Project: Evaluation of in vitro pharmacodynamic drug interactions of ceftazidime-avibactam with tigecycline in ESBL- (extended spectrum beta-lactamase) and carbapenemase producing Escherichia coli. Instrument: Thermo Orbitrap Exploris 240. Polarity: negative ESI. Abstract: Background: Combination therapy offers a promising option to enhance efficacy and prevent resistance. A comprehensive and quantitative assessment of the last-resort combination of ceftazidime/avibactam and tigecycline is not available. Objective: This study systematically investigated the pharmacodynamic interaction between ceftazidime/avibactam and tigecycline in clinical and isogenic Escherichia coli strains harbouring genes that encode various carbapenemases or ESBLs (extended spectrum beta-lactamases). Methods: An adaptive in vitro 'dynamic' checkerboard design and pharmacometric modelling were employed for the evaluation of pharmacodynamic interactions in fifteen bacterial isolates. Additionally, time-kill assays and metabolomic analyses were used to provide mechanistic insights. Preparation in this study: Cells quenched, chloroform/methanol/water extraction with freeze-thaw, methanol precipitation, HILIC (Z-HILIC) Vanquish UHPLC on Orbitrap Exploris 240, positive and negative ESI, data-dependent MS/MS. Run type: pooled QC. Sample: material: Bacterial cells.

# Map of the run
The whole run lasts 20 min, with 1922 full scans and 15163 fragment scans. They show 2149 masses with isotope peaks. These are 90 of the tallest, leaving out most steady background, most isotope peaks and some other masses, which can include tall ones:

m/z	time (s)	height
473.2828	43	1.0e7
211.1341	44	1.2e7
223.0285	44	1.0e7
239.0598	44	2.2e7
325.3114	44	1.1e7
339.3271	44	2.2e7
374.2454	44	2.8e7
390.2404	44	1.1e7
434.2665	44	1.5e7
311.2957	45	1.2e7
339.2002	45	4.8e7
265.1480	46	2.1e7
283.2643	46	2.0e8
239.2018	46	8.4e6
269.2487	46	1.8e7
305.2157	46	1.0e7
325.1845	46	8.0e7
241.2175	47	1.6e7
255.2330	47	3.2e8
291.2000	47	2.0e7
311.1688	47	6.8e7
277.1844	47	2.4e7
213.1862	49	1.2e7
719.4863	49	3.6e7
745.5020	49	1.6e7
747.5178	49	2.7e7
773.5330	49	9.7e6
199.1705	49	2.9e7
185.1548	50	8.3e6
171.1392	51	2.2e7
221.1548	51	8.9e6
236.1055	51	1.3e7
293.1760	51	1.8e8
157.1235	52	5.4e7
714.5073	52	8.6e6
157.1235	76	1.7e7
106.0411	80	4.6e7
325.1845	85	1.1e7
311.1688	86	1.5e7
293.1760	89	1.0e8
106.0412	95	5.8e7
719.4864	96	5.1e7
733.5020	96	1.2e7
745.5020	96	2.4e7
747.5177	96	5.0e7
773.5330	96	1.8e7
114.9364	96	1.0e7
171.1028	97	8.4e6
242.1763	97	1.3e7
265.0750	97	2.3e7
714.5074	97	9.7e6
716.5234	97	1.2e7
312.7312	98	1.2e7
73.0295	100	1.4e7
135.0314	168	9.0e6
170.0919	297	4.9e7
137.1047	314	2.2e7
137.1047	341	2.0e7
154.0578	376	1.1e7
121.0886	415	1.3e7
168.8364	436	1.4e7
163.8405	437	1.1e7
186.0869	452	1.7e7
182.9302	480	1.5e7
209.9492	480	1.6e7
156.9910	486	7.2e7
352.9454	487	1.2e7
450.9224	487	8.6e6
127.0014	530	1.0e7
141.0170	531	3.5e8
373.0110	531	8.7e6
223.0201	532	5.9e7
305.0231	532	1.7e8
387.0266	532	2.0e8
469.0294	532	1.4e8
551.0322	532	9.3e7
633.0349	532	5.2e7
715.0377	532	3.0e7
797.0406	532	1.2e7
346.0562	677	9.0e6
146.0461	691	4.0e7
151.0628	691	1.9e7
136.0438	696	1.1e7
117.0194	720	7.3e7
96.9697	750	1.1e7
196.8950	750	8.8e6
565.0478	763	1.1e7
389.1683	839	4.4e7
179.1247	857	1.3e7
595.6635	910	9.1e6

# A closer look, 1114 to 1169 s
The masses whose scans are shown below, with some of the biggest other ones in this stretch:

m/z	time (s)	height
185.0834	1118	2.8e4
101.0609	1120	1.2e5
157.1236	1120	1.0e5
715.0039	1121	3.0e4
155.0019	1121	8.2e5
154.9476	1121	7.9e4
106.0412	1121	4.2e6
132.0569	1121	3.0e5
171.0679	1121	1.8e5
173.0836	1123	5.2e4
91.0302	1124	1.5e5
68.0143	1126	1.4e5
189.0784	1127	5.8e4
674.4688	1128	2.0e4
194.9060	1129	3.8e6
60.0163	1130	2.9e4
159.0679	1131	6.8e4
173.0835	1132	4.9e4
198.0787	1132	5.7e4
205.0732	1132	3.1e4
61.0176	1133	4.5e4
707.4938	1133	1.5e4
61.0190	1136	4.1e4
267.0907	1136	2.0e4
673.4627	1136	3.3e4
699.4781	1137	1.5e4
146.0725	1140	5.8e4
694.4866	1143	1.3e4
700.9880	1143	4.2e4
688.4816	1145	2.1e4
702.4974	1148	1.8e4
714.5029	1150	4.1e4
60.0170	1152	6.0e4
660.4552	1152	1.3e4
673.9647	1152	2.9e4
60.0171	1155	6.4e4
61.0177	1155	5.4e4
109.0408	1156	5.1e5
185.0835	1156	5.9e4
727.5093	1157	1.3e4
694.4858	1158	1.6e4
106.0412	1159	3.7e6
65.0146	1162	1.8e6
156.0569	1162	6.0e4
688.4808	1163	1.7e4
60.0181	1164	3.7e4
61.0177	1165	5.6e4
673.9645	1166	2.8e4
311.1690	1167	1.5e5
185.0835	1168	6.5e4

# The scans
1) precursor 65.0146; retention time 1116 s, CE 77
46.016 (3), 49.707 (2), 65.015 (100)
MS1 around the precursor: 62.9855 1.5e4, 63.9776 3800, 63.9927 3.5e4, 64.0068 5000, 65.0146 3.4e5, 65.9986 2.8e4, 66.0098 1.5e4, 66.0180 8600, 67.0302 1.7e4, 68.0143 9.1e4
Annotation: Ion formula C3HN2-; adduct and structure open. A better scan would help confirm this.

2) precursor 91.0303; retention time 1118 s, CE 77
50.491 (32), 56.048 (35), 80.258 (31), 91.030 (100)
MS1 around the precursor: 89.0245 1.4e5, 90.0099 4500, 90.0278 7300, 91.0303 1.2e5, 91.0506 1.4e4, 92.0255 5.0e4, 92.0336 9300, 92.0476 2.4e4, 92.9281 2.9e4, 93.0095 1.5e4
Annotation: Ion formula C5H3N2-; adduct and structure open. A better scan would help confirm this.

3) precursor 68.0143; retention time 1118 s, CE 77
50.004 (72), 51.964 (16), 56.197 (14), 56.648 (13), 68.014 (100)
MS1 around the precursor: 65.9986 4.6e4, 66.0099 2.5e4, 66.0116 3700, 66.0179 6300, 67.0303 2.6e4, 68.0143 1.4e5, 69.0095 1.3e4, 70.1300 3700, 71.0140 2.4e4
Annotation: C3H2NO-; most likely C3H3NO as [M-H]-. No structure assigned. A better scan would help confirm this.
Fragment ions:
m/z 68.014 precursor
m/z 50.004 C3N- loss of H2O

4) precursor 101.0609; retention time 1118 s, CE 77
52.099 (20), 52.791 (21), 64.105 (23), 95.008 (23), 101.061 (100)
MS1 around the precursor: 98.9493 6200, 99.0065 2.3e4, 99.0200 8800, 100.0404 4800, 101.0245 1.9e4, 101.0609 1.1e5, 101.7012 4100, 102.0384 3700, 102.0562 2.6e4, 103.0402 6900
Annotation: Ion formula probably C5H9O2-. A better scan would help confirm this.

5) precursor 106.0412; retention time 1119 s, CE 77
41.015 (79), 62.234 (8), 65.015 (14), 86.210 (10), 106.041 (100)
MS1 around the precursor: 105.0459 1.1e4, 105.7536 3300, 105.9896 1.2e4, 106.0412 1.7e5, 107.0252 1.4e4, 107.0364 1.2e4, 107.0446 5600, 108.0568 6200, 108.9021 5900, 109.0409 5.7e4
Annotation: C5H4N3-; most likely C5H5N3 as [M-H]-. No structure assigned.
Structure candidates for C5H5N3 [M-H]-, most likely first:
5-ethynyl-1H-imidazol-2-amine, C#Cc1cnc(N)[nH]1 (10%)
CC(CC#N)=NC#N (in silico) (4%)
none of these (86%)
Fragment ions:
m/z 106.041 precursor
m/z 65.015 C3HN2- loss of C2H3N

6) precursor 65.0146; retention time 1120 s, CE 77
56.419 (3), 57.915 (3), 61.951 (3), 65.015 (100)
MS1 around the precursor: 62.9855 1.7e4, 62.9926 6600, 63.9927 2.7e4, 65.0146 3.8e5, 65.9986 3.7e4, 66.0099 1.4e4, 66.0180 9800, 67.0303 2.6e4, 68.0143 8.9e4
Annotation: Ion formula C3HN2-; adduct and structure open. A better scan would help confirm this.

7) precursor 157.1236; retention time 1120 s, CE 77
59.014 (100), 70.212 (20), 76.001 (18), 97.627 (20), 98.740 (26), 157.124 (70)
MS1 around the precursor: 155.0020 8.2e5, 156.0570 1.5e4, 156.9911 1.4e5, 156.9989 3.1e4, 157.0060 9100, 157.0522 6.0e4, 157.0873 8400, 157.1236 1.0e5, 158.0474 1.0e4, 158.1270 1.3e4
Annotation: Ion formula C9H17O2-; adduct and structure open. A better scan would help confirm this. The spectrum may be mixed.
Fragment ions:
m/z 157.124 precursor
m/z 59.014 C2H3O2- loss of C7H14

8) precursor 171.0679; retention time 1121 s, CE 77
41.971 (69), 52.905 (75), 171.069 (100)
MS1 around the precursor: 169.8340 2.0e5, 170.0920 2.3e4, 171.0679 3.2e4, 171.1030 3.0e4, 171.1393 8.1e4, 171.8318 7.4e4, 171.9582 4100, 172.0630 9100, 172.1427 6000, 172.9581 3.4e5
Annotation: Ion formula probably C9H7N4-. A better scan would help confirm this. The spectrum may be mixed.

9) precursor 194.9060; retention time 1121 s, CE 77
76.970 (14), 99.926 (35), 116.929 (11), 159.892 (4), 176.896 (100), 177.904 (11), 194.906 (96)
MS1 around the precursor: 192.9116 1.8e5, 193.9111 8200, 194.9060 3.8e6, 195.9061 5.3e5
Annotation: Likely inorganic or metal-containing ion.

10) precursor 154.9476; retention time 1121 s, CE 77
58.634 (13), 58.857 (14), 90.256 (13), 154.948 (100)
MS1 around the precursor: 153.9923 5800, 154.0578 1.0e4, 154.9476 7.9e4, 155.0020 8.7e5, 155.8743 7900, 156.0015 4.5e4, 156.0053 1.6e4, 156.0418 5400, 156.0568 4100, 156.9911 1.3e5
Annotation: Ion formula probably C2H3O4S2-. A better scan would help confirm this. The spectrum may be mixed.

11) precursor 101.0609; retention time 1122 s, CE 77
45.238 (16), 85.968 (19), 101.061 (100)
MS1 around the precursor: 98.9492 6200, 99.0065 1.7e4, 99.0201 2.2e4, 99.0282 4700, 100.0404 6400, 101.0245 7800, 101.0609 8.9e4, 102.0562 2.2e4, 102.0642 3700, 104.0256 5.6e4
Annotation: Ion formula C5H9O2-; adduct and structure open. A better scan would help confirm this.

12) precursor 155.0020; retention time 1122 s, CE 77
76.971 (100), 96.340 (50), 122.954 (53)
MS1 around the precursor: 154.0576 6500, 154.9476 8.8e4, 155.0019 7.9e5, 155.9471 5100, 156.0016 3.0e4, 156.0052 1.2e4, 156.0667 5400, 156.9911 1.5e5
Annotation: Ion formula probably C3H7O5S-. A better scan would help confirm this.

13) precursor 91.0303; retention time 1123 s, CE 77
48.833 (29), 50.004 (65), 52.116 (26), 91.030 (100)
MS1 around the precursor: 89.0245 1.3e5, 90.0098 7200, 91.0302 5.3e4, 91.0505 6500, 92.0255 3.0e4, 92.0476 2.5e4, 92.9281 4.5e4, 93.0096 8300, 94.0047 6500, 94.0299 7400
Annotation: C5H3N2-; most likely C5H4N2 as [M-H]-. No structure assigned. A better scan would help confirm this.
Structure candidates for C5H4N2 [M-H]-, most likely first:
Pyrrole-2-carbonitrile, N#Cc1ccc[nH]1 (39%)
1H-pyrrole-3-carbonitrile, N#Cc1cc[nH]c1 (8%)
4-isocyanobuta-1,3-dien-1-imine, [C-]#[N+]C=CC=C=N (3%)
none of these (50%)
Fragment ions:
m/z 91.030 precursor
m/z 50.004 C3N- loss of C2H3N

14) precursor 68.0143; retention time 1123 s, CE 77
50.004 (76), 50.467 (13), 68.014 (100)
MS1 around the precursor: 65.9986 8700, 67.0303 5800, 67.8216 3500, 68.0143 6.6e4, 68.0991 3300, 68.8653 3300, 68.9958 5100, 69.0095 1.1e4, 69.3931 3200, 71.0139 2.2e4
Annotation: C3H2NO-; most likely C3H3NO as [M-H]-. No structure assigned. A better scan would help confirm this.
Fragment ions:
m/z 68.014 precursor
m/z 50.004 C3N- loss of H2O

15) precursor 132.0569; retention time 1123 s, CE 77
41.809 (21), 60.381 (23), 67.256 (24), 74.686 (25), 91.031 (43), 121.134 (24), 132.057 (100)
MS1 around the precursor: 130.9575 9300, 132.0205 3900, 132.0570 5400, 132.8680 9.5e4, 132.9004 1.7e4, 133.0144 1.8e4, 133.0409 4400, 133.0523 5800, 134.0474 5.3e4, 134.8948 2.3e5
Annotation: Ion formula C7H6N3-; adduct and structure open. A better scan would help confirm this.

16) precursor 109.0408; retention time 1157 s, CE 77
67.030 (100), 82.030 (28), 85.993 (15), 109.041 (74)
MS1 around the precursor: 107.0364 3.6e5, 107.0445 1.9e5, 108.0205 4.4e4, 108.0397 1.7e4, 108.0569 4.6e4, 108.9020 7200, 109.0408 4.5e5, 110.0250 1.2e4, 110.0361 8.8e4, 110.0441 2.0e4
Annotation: C5H5N2O-; most likely C5H6N2O as [M-H]-. No structure assigned.
Structure candidates for C5H6N2O [M-H]-, most likely first:
1-Acetylimidazole, CC(=O)n1ccnc1 (30%)
N-(1-cyanoethenyl)acetamide, C=C(C#N)NC(C)=O (4%)
2-methanimidoyl-3-oxobutanenitrile, CC(=O)C(C#N)C=N (3%)
none of these (63%)
Fragment ions:
m/z 109.041 precursor
m/z 82.030 C4H4NO- loss of HCN
m/z 67.030 C3H3N2- loss of C2H2O

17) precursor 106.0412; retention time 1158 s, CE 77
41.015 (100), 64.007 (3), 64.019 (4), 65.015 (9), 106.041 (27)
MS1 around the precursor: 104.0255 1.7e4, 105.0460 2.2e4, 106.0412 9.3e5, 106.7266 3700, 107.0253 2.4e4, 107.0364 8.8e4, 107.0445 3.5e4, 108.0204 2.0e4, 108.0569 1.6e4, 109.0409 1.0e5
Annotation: C5H4N3-; most likely C5H5N3 as [M-H]-. No structure assigned.
Structure candidates for C5H5N3 [M-H]-, most likely first:
5-ethynyl-1H-imidazol-2-amine, C#Cc1cnc(N)[nH]1 (10%)
CC(CC#N)=NC#N (in silico) (4%)
none of these (86%)
Fragment ions:
m/z 106.041 precursor
m/z 65.015 C3HN2- loss of C2H3N

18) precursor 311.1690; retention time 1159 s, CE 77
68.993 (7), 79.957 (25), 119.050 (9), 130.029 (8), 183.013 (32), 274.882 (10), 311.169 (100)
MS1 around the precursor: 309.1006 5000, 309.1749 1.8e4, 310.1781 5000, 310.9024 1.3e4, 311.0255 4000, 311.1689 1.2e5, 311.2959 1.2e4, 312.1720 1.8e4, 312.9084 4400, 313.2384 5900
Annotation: C17H27O3S-; most likely C17H28O3S as [M-H]-. No structure assigned.
Structure candidates for C17H28O3S [M-H]-, most likely first:
4-undecan-3-ylbenzenesulfonic acid, CCCCCCCCC(CC)c1ccc(S(=O)(=O)O)cc1 (14%)
4-undecan-2-ylbenzenesulfonic acid, CCCCCCCCCC(C)c1ccc(S(=O)(=O)O)cc1 (8%)
none of these (78%)
Fragment ions:
m/z 311.169 precursor
m/z 183.013 C8H7O3S-
m/z 119.050 C8H7O-

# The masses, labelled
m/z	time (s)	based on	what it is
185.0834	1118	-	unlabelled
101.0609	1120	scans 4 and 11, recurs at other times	tentatively C5H9O2- (perhaps background, or a peak's tail)
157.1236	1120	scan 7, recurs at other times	probably C9H17O2- (the spectrum may be mixed) (perhaps background, or a peak's tail)
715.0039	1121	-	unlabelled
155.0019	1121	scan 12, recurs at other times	tentatively C3H7O5S- (perhaps background, or a peak's tail)
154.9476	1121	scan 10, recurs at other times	tentatively C2H3O4S2- (the spectrum may be mixed) (perhaps background, or a peak's tail)
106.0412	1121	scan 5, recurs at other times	probably C5H5N3 [M-H]- (perhaps background, or a peak's tail)
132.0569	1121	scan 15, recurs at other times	probably C7H6N3- (perhaps background, or a peak's tail)
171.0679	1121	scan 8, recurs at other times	tentatively C9H7N4- (the spectrum may be mixed) (perhaps background, or a peak's tail)
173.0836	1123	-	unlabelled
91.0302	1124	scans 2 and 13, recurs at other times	probably C5H4N2 [M-H]- (perhaps background, or a peak's tail)
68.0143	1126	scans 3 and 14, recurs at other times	probably C3H3NO [M-H]- (perhaps background, or a peak's tail)
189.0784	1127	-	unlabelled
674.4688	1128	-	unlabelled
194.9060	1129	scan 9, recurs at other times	probably an inorganic or metal-containing ion (perhaps background, or a peak's tail)
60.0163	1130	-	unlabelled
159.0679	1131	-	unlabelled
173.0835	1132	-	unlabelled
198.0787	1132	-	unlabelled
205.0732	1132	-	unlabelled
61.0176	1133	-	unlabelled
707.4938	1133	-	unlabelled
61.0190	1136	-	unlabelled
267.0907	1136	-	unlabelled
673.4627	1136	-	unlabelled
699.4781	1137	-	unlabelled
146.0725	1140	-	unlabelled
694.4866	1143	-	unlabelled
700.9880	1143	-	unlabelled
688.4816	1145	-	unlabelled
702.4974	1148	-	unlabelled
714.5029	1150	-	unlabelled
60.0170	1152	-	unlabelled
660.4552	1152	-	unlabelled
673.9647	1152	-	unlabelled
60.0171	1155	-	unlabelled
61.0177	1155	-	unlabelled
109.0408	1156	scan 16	probably C5H6N2O [M-H]-
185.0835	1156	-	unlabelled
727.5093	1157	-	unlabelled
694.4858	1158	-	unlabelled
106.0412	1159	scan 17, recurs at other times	probably C5H5N3 [M-H]- (perhaps background, or a peak's tail)
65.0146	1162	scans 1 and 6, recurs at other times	probably C3HN2- (perhaps background, or a peak's tail)
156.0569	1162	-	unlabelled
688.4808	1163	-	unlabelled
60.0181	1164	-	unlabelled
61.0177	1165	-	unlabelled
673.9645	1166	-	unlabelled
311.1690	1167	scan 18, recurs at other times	probably C17H28O3S [M-H]- (perhaps background, or a peak's tail)
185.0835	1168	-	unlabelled